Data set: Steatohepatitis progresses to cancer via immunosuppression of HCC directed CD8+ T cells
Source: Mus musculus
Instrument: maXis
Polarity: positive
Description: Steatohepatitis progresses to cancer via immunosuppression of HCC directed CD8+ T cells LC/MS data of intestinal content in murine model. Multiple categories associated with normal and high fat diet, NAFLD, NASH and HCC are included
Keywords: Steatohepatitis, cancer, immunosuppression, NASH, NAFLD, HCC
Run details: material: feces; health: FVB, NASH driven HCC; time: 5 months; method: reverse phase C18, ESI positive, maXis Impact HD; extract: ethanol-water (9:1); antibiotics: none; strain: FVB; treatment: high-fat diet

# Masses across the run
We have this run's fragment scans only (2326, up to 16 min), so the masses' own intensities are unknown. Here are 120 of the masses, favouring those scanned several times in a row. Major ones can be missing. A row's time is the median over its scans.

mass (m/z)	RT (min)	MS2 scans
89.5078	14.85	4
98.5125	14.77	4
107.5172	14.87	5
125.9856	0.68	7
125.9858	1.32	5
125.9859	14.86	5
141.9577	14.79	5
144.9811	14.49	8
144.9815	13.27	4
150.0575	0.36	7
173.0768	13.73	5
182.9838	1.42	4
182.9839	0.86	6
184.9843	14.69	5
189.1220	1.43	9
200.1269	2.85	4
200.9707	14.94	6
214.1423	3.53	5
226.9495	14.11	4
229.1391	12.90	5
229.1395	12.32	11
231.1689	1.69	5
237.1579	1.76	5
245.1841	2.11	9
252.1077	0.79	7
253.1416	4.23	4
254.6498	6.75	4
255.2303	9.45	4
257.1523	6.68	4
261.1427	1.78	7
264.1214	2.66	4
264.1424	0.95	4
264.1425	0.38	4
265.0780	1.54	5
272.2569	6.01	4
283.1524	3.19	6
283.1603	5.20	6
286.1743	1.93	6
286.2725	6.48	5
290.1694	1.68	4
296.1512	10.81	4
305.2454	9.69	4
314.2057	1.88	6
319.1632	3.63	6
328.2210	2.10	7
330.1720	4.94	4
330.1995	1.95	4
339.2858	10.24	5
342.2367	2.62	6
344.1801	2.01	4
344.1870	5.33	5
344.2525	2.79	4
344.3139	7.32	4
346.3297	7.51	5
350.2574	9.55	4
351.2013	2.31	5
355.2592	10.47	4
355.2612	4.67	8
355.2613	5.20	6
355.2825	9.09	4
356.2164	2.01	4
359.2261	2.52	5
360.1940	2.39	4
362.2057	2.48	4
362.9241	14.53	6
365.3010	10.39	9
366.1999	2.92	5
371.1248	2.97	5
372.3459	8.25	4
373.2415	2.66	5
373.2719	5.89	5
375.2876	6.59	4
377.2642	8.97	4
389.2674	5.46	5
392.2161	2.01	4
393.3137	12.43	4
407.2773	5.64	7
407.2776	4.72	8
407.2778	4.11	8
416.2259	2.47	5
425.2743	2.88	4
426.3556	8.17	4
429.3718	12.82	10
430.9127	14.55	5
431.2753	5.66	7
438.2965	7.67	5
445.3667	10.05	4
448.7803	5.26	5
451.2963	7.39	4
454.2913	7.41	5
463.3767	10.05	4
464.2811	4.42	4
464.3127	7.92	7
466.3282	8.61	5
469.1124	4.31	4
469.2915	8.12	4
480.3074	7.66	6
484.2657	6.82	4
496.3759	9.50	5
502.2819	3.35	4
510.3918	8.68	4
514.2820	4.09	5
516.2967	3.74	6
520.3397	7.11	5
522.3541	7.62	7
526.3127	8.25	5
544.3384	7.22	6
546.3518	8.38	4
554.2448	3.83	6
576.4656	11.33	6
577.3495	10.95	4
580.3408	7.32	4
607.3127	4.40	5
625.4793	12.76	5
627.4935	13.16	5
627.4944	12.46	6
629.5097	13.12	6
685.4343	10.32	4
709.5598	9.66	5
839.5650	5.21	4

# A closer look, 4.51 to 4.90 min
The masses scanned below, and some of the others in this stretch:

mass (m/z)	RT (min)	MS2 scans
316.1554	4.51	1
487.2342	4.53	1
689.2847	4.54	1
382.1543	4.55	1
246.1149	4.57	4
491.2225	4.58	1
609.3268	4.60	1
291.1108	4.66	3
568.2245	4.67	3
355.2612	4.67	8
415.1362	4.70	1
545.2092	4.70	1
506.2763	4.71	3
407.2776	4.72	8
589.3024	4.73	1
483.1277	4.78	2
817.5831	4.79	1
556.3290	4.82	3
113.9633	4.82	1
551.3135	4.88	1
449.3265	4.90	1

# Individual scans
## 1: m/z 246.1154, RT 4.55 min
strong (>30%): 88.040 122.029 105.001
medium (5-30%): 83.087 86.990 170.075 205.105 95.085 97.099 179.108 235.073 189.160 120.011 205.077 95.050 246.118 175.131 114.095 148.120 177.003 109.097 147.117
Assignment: Fragments with one fitting formula: 97.099 C7H13+, 88.040 C3H6NO2+.

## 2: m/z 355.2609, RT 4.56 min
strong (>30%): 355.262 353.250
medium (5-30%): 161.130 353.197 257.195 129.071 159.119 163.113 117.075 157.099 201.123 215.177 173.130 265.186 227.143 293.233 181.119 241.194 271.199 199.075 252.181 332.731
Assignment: Ion formula C24H35O2+; adduct and structure open. A better scan would help confirm this. Some main peaks are unassigned, so the spectrum may be mixed.

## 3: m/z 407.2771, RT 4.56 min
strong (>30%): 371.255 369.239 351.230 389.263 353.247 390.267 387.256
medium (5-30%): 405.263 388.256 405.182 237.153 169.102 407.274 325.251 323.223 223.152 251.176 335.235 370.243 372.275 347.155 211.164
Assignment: Ion formula probably C24H39O5+.

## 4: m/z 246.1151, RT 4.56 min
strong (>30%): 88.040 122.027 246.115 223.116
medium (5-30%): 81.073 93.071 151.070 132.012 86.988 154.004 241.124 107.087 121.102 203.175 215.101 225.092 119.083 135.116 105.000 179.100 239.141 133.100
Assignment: Fragments with one fitting formula: 121.102 C9H13+, 88.040 C3H6NO2+.

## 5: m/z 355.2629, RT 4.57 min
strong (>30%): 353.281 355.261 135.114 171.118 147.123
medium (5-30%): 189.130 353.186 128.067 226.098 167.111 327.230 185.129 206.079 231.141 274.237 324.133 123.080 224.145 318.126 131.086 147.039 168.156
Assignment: Ion formula C24H35O2+; adduct and structure open. A better scan would help confirm this. Some main peaks are unassigned, so the spectrum may be mixed.

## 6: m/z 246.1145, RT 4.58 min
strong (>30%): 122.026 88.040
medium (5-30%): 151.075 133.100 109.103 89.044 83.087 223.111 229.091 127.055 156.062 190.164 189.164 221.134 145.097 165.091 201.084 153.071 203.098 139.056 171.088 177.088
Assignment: Ion formula probably C11H20NO3S+.
Peak assignments: 83.087 = C6H11+ | 88.040 = C3H6NO2+ | 122.026 = C3H8NO2S+ | 127.055 = C10H7+ | 133.100 = C10H13+ | 139.056 = C8H11S+ | 151.075 = C9H11O2+ | 165.091 = C10H13O2+ | 177.088 = C11H13O2+

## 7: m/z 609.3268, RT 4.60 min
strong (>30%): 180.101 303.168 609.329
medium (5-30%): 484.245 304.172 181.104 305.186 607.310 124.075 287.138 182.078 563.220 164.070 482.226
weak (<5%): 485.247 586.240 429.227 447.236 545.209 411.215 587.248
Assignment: Ion C33H45N4O7+, likely [M+H]+ of C33H44N4O7; structure open.
Peak assignments: 124.075 = C7H10NO+ | 164.070 = C9H10NO2+ | 180.101 = C10H14NO2+ | 287.138 = C16H19N2O3+ | 303.168 = C17H23N2O3+ | 609.329 = C33H45N4O7+ (precursor)

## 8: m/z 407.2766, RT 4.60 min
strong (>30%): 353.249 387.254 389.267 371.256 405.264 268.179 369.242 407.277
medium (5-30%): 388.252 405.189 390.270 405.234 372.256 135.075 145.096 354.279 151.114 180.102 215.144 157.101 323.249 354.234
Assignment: Ion formula probably C24H39O5+.

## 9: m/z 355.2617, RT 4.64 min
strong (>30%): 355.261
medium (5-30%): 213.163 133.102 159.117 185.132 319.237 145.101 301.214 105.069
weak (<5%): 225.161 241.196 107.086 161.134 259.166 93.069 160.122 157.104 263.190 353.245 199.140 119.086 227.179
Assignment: Ion formula probably C24H35O2+.
Peak assignments: 93.069 = C7H9+ | 105.069 = C8H9+ | 107.086 = C8H11+ | 119.086 = C9H11+ | 145.101 = C11H13+ | 159.117 = C12H15+ | 185.132 = C14H17+ | 213.163 = C16H21+ | 225.161 = C17H21+ | 227.179 = C17H23+ | 241.196 = C18H25+ | 259.166 = C17H23O2+ | 301.214 = C20H29O2+ | 355.261 = C24H35O2+ (precursor)

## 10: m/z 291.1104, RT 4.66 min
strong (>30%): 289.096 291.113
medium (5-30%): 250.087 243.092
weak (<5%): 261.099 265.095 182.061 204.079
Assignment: Ion formula probably C18H15N2O2+.

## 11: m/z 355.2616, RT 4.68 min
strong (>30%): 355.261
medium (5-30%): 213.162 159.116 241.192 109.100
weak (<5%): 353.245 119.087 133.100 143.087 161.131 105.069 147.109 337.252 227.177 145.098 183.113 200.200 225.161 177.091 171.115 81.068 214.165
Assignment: Ion formula probably C24H35O2+.
Peak assignments: 81.068 = C6H9+ | 105.069 = C8H9+ | 109.100 = C8H13+ | 133.100 = C10H13+ | 159.116 = C12H15+ | 161.131 = C12H17+ | 171.115 = C13H15+ | 177.091 = C11H13O2+ | 213.162 = C16H21+ | 225.161 = C17H21+ | 227.177 = C17H23+ | 241.192 = C18H25+ | 337.252 = C24H33O+ | 355.261 = C24H35O2+ (precursor)

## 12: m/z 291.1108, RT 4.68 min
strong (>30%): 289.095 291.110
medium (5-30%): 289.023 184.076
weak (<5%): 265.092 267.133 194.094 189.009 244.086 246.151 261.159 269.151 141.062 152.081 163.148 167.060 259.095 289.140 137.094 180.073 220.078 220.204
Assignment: Ion formula probably C18H15N2O2+. A better scan would help confirm this.

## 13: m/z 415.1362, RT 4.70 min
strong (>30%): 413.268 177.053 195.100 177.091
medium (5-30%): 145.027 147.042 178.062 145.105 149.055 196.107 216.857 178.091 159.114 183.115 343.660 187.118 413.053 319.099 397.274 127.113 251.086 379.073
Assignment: Ion C22H23O8+, likely [M+H]+ of C22H22O8; structure open. A better scan would help confirm this.
Peak assignments: 145.027 = C9H5O2+ | 147.042 = C9H7O2+ | 177.053 = C10H9O3+ | 177.091 = C11H13O2+ | 183.115 = C14H15+ | 195.100 = C11H15O3+ | 251.086 = C20H11+

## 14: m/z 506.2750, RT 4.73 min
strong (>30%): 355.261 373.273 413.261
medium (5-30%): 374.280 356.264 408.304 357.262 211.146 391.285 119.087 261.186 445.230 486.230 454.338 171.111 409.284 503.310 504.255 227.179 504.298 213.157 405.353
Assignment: Ion formula C24H44NO8S+; adduct and structure open. A better scan would help confirm this.
Peak assignments: 119.087 = C6H15S+ | 211.146 = C16H19+ | 373.273 = C21H41O3S+ | 391.285 = C21H43O4S+

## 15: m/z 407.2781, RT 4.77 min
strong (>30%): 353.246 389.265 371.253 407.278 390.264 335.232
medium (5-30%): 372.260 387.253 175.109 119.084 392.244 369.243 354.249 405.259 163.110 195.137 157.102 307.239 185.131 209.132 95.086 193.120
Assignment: Ion formula C24H39O5+; adduct and structure open.
Peak assignments: 95.086 = C7H11+ | 119.084 = C9H11+ | 163.110 = C11H15O+ | 175.109 = C12H15O+ | 185.131 = C14H17+ | 193.120 = C12H17O2+ | 195.137 = C12H19O2+ | 209.132 = C16H17+ | 307.239 = C23H31+ | 335.232 = C24H31O+ | 353.246 = C24H33O2+ | 371.253 = C24H35O3+ | 389.265 = C24H37O4+ | 407.278 = C24H39O5+ (precursor)

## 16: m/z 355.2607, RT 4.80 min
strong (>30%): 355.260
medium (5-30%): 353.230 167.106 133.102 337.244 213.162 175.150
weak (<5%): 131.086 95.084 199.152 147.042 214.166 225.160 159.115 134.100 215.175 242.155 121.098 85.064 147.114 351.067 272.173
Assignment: Ion formula C24H35O2+; adduct and structure open. A better scan would help confirm this.

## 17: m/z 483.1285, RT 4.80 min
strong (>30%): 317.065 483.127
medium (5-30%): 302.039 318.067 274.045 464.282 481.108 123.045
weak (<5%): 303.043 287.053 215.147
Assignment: Candidate ion formulas, none certain: C25H23O10+, score 0.46.

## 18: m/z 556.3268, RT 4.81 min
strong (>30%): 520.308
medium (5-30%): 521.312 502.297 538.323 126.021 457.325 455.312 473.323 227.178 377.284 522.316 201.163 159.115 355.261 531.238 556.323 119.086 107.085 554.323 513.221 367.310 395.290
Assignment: Ion formula probably C29H50NO7S+. A better scan would help confirm this.
Peak assignments: 107.085 = C8H11+ | 119.086 = C9H11+ | 126.021 = C2H8NO3S+ | 159.115 = C12H15+ | 201.163 = C15H21+ | 227.178 = C17H23+ | 395.290 = C27H39O2+ | 457.325 = C29H45O4+ | 502.297 = C29H44NO4S+ | 520.308 = C29H46NO5S+ | 538.323 = C29H48NO6S+ | 556.323 = C29H50NO7S+ (precursor)

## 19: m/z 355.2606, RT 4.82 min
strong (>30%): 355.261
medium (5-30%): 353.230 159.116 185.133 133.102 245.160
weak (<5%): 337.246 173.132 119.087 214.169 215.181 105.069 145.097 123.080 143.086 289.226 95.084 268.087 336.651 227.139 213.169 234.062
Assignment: Ion formula C24H35O2+; adduct and structure open. A better scan would help confirm this.

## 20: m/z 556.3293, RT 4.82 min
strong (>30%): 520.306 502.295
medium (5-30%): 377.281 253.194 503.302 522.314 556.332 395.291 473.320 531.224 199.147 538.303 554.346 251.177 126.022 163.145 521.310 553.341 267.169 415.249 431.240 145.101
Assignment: Ion formula probably C29H50NO7S+.
Peak assignments: 126.022 = C2H8NO3S+ | 145.101 = C11H13+ | 199.147 = C15H19+ | 251.177 = C19H23+ | 253.194 = C19H25+ | 377.281 = C27H37O+ | 415.249 = C22H39O5S+ | 431.240 = C22H39O6S+ | 473.320 = C29H45O5+ | 502.295 = C29H44NO4S+ | 503.302 = C26H47O7S+ | 520.306 = C29H46NO5S+ | 556.332 = C29H50NO7S+ (precursor)

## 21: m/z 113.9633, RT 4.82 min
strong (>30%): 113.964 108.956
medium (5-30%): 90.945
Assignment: Probably not a sample metabolite as such: iron adduct ion, FeC2H4NO+.

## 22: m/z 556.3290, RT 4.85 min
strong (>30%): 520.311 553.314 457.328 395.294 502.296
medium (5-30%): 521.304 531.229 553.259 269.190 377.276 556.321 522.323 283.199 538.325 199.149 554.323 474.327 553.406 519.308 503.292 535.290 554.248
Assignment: Ion formula probably C29H50NO7S+. A better scan would help confirm this.
Peak assignments: 474.327 = C25H48NO5S+ | 502.296 = C29H44NO4S+ | 520.311 = C29H46NO5S+ | 556.321 = C29H50NO7S+ (precursor)

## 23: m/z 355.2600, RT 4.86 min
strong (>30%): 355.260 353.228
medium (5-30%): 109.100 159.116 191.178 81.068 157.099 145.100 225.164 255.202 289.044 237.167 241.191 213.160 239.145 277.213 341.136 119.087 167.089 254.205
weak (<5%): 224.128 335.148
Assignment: Ion formula C24H35O2+; adduct and structure open. A better scan would help confirm this.

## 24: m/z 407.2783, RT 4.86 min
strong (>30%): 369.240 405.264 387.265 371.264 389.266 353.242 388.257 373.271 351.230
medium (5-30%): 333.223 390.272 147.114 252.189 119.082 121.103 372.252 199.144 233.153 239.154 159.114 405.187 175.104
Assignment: Neutral losses: H2O to 389.266, 3 H2O to 353.242.

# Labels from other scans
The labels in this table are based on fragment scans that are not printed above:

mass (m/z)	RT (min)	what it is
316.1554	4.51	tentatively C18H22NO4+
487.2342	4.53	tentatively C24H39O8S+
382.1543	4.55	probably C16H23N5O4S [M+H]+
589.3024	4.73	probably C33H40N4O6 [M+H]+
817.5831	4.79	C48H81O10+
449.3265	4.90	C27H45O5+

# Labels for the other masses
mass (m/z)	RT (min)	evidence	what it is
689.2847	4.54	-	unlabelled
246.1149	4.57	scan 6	tentatively C11H20NO3S+
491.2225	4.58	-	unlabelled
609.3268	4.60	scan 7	probably C33H44N4O7 [M+H]+
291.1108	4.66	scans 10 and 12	tentatively C18H15N2O2+
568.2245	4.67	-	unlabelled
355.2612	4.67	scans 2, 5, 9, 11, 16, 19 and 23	probably C24H35O2+ (the spectrum may be mixed)
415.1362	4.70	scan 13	probably C22H22O8 [M+H]+
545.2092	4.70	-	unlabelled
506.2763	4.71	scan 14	probably C24H44NO8S+
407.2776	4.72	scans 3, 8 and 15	tentatively C24H39O5+
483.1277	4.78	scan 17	unlabelled
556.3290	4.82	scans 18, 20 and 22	tentatively C29H50NO7S+
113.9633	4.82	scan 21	probably an iron adduct ion
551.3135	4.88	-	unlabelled